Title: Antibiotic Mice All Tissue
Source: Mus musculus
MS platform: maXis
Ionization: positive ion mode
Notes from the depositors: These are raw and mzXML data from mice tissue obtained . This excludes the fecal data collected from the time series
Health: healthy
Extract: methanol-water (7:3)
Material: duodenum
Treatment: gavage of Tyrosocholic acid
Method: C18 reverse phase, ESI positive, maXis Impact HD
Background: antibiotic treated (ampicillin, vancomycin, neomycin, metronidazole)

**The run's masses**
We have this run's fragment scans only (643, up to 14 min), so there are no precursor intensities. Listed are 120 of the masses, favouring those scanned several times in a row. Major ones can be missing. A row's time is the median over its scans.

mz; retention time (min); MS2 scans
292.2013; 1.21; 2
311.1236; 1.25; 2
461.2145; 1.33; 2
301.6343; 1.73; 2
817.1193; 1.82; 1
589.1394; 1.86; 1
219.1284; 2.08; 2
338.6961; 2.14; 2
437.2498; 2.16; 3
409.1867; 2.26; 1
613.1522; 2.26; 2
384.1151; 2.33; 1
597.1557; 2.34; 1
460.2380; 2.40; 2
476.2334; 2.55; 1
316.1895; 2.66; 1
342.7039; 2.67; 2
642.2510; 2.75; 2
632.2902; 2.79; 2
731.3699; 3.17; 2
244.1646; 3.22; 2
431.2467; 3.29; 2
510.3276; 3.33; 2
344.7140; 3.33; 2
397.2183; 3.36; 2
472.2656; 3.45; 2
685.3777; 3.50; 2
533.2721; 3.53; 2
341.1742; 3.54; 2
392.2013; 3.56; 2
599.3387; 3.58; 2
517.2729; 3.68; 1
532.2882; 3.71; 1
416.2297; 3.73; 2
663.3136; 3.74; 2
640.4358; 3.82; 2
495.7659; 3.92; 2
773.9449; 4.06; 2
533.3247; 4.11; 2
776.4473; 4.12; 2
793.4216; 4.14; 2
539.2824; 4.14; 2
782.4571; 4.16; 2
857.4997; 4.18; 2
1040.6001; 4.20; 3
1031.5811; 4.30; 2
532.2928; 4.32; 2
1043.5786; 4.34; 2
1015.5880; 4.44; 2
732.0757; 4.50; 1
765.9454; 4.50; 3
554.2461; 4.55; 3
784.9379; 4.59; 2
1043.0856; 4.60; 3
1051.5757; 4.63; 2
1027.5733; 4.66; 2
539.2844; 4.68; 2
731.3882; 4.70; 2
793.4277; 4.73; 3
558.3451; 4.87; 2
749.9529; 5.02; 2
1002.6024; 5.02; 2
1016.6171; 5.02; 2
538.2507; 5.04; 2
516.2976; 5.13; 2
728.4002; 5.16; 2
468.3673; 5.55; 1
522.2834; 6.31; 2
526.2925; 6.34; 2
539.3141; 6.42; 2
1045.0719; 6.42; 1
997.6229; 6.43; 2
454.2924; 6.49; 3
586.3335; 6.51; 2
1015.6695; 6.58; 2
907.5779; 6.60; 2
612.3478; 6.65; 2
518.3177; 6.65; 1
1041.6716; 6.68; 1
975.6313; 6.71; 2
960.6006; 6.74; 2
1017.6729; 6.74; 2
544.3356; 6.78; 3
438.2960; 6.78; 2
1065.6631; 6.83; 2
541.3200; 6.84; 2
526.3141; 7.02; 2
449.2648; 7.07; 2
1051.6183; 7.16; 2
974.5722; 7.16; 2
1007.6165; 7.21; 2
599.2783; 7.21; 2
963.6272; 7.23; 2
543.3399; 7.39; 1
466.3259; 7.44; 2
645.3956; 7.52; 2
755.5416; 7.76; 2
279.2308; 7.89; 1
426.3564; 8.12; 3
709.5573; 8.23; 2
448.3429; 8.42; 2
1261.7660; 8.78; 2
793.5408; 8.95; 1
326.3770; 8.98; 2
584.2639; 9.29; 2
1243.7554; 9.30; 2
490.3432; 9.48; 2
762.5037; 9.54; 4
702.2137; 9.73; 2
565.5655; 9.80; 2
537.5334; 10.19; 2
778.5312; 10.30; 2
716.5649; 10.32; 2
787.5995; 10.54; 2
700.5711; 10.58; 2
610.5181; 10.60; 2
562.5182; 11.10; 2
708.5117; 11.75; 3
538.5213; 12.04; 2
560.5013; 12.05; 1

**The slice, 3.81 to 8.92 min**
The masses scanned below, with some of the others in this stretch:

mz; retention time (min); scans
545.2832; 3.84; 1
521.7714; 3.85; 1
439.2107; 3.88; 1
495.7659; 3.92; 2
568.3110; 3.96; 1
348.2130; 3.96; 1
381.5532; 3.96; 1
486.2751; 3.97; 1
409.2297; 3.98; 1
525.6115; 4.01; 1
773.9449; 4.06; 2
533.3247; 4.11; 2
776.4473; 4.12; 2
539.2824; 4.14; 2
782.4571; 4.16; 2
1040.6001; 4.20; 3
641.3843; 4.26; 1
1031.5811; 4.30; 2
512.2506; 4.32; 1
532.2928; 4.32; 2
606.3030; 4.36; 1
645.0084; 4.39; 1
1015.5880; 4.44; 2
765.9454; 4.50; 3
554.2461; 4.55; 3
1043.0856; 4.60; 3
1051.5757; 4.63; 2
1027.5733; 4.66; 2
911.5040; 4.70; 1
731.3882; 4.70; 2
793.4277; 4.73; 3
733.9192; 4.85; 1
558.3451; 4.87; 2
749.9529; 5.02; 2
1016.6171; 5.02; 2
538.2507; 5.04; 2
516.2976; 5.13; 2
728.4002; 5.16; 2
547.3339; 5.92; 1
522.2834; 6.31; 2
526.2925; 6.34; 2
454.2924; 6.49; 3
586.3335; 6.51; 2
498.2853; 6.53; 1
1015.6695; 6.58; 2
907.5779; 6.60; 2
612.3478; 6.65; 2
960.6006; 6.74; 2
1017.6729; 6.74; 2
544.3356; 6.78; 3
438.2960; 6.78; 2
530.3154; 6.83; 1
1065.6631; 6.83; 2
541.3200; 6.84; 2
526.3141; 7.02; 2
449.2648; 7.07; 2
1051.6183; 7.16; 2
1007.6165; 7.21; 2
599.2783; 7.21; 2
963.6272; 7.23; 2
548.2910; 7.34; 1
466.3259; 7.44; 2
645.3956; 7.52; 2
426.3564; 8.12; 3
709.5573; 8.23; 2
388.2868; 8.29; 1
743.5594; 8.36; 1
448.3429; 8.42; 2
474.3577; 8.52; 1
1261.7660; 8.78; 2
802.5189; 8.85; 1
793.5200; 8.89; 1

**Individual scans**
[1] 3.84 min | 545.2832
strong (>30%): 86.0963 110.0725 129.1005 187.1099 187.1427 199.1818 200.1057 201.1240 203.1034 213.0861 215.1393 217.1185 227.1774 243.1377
By mass alone: 86.0963 C5H12N+.

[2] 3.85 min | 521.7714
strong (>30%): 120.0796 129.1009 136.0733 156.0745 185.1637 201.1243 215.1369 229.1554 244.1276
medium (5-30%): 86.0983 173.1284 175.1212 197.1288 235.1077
Unassigned.

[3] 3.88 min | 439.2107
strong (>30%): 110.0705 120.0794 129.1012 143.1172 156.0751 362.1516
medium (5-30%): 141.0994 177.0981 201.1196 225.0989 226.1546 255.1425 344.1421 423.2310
By mass alone: 110.0705 C5H8N3+.

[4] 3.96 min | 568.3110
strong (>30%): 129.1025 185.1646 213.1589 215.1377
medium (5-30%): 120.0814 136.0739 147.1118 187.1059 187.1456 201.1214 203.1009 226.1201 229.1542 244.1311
By mass alone: 147.1118 C6H15N2O2+, 120.0814 C8H10N+.

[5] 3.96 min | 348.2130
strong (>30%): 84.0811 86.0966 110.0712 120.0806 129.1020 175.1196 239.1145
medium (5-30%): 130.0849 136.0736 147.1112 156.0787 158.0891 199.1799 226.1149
By mass alone: 120.0806 C8H10N+, 86.0966 C5H12N+, 84.0811 C5H10N+.

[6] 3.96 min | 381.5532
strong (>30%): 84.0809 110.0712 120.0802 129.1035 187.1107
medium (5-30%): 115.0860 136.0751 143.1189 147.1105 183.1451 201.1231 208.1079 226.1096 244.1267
By mass alone: 120.0802 C8H10N+, 115.0860 C5H11N2O+, 84.0809 C5H10N+.

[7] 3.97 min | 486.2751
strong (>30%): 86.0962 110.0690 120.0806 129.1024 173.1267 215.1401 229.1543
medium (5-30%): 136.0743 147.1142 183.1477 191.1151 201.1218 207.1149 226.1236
By mass alone: 120.0806 C8H10N+, 86.0962 C5H12N+.

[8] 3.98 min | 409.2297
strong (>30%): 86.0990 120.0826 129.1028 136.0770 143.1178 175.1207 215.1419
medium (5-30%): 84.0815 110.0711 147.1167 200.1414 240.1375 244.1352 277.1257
By mass alone: 147.1167 C11H15+, 84.0815 C5H10N+.

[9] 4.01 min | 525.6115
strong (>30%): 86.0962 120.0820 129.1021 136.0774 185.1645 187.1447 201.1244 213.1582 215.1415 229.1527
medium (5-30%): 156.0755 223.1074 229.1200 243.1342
By mass alone: 86.0962 C5H12N+.

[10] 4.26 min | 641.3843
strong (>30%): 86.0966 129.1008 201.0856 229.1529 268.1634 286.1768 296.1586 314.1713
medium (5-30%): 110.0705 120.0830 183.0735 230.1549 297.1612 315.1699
Best ion formula, uncertain: C30H53N6O9+.
Peak formulas, by exact mass: 315.1699 C18H23N2O3+; 314.1713 C14H24N3O5+; 286.1768 C13H24N3O4+; 110.0705 C5H8N3+; 86.0966 C5H12N+

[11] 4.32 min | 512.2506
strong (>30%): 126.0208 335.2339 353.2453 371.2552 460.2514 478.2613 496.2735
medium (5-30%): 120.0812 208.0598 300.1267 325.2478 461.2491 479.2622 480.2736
Best ion formula, uncertain: C26H42NO5S2+.
Peak formulas, by exact mass: 478.2613 C26H40NO5S+ loss of H2S; 353.2453 C24H33O2+; 300.1267 C14H22NO4S+; 208.0598 C10H10NO4+; 126.0208 C2H8NO3S+; 120.0812 C8H10N+

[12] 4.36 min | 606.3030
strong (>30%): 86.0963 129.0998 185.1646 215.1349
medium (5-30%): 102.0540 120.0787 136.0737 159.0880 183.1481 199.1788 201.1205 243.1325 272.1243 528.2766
By mass alone: 102.0540 C4H8NO2+, 86.0963 C5H12N+.

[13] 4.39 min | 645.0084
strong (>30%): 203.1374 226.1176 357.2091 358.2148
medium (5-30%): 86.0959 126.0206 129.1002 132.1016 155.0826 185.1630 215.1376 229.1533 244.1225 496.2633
By mass alone: 86.0959 C5H12N+.

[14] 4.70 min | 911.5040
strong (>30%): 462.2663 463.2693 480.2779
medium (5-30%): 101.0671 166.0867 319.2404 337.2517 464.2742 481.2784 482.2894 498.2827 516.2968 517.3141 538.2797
Tentatively CC(C)CC(N)C(=O)NC(CC(C)C)C(=O)NC(C(=O)NC(C(=O)NC(Cc1ccc(O)cc1)C(=O)N1CCCC1C(=O)NC(Cc1c[nH]c2ccccc12)C(=O)O)C(C)C)C(C)C or a related isomer (C47H68N8O9, [M+Na]+). Another ion of the same compound would help confirm this.
Peak formulas, by exact mass: 166.0867 C9H12NO2+

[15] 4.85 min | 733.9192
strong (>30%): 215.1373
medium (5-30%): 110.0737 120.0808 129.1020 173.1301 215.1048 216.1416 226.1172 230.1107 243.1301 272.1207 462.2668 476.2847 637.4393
By mass alone: 120.0808 C8H10N+.

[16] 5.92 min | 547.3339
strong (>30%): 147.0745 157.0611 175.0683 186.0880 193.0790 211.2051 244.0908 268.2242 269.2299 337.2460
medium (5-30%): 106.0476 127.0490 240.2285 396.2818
Likely formula C25H46N4O9 ([M+H]+, ion C25H47N4O9+). Class: Polypeptides.
Candidates for C25H46N4O9 [M+H]+, with the chance of each: CCCCCCCCCCCCCC(=O)NCC(=O)NC(CO)C(=O)NC(CO)C(=O)NC(CO)C(=O)O (in silico) 0.16; not listed 0.84
Peak formulas, by exact mass: 211.2051 C14H27O+; 186.0880 C7H12N3O3+; 157.0611 C6H9N2O3+; 127.0490 C5H7N2O2+

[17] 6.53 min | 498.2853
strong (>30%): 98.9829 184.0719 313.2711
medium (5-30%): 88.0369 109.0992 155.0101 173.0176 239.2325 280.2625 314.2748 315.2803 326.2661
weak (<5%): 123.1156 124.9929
Composition C22H45NO9P+; not identified further. A better scan would help confirm this.

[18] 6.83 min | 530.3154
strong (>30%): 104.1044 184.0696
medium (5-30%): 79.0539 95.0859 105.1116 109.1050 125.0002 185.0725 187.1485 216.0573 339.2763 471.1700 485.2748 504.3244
By mass alone: 95.0859 C7H11+, 79.0539 C6H7+.

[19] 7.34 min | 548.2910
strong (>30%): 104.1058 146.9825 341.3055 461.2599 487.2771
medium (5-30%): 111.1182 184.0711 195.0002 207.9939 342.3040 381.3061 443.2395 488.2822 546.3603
A weak lead: LPS 18:0, C24H48NO9P, [M+Na]+.
Peak formulas, by exact mass: 487.2771 C23H45NaO7P+ loss of CH3NO2; 341.3055 C21H41O3+; 146.9825 C2H5NaO4P+; 104.1058 C5H14NO+

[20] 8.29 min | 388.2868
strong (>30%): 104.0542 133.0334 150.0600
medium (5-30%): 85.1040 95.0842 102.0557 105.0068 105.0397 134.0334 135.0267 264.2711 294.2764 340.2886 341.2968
Composition C21H42NO3S+; not identified further. A better scan would help confirm this. Some main peaks are unassigned, so the spectrum may be mixed.

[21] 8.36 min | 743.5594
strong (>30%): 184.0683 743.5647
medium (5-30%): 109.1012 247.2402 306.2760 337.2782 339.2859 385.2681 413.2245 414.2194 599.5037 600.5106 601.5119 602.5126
By mass alone: 109.1012 C8H13+.

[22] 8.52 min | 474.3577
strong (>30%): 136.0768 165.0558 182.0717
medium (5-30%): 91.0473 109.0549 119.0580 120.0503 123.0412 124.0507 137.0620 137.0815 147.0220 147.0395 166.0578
Composition C29H48NO4+; not identified further.

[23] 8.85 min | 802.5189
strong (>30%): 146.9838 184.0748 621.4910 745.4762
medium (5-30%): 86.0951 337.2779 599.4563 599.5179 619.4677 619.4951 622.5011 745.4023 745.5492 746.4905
Tentatively CCCCC=CCCCCCCCC(=O)OCC(COP(=O)([O-])OCC[N+](C)(C)C)OC(=O)CCCC=CCC1C(O)CC(O)C1C=CC(O)CCCCC or a related isomer (C42H76NO11P, [M+H]+). Class: Glycerophospholipids.
Peak formulas, by exact mass: 622.5011 C37H68NO6+; 599.5179 C36H72O4P+; 184.0748 C12H10NO+; 146.9838 C4H4O4P+

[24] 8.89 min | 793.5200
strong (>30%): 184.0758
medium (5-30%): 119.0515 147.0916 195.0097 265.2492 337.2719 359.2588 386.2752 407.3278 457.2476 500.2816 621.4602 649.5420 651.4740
By mass alone: 147.0916 C9H11N2+.

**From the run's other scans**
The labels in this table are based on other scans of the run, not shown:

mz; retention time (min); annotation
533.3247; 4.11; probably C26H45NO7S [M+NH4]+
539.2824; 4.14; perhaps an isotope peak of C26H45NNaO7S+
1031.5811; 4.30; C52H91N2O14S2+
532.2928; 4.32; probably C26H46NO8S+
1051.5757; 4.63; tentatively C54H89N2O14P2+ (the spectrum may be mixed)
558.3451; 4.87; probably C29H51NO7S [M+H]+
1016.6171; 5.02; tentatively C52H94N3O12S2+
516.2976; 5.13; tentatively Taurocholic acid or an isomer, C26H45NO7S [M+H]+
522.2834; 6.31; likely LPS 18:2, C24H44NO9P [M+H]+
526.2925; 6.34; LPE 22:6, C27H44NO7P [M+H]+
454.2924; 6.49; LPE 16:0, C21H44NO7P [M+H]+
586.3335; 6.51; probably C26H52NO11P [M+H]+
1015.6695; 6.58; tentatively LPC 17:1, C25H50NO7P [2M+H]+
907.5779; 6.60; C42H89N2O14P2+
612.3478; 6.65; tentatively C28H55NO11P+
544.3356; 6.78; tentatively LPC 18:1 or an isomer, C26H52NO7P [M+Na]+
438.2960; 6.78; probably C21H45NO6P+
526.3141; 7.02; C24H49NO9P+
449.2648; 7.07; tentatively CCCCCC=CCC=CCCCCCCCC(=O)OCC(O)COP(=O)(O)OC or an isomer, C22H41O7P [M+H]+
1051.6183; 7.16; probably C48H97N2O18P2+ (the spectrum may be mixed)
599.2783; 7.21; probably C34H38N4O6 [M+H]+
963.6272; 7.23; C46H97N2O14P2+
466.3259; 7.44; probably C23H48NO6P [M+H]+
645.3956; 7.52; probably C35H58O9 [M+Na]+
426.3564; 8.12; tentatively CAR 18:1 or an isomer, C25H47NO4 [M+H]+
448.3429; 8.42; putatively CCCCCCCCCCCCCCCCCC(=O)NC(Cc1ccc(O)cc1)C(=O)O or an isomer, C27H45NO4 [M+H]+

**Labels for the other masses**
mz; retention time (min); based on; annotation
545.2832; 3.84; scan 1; unknown
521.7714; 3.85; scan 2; unknown
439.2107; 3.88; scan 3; unknown
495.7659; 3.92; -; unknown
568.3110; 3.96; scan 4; unknown
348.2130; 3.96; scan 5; unknown
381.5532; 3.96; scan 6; unknown
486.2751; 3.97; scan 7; unknown
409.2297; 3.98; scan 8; unknown
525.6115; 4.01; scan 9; unknown
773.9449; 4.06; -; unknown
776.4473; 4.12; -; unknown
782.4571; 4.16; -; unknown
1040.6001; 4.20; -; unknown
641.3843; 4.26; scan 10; tentatively C30H53N6O9+
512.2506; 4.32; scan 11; tentatively C26H42NO5S2+
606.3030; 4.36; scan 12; unknown
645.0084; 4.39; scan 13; unknown
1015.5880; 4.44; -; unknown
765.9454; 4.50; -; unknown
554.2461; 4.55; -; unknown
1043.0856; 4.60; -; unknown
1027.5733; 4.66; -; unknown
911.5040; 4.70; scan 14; tentatively CC(C)CC(N)C(=O)NC(CC(C)C)C(=O)NC(C(=O)NC(C(=O)NC(Cc1ccc(O)cc1)C(=O)N1CCCC1C(=O)NC(Cc1c[nH]c2ccccc12)C(=O)O)C(C)C)C(C)C or an isomer, C47H68N8O9 [M+Na]+
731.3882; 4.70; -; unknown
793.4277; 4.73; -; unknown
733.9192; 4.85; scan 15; unknown
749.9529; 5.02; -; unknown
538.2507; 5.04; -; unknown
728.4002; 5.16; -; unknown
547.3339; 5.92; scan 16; probably C25H46N4O9 [M+H]+
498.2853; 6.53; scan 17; probably C22H45NO9P+
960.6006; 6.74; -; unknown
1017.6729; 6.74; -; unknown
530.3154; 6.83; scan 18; unknown
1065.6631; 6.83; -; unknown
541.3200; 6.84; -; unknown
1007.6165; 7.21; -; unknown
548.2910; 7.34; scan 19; tentatively LPS 18:0, C24H48NO9P [M+Na]+
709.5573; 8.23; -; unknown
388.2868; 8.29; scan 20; probably C21H42NO3S+ (the spectrum may be mixed)
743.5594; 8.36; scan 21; unknown
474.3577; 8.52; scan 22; probably C29H48NO4+
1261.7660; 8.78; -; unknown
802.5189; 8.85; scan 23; tentatively CCCCC=CCCCCCCCC(=O)OCC(COP(=O)([O-])OCC[N+](C)(C)C)OC(=O)CCCC=CCC1C(O)CC(O)C1C=CC(O)CCCCC or an isomer, C42H76NO11P [M+H]+
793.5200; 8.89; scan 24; unknown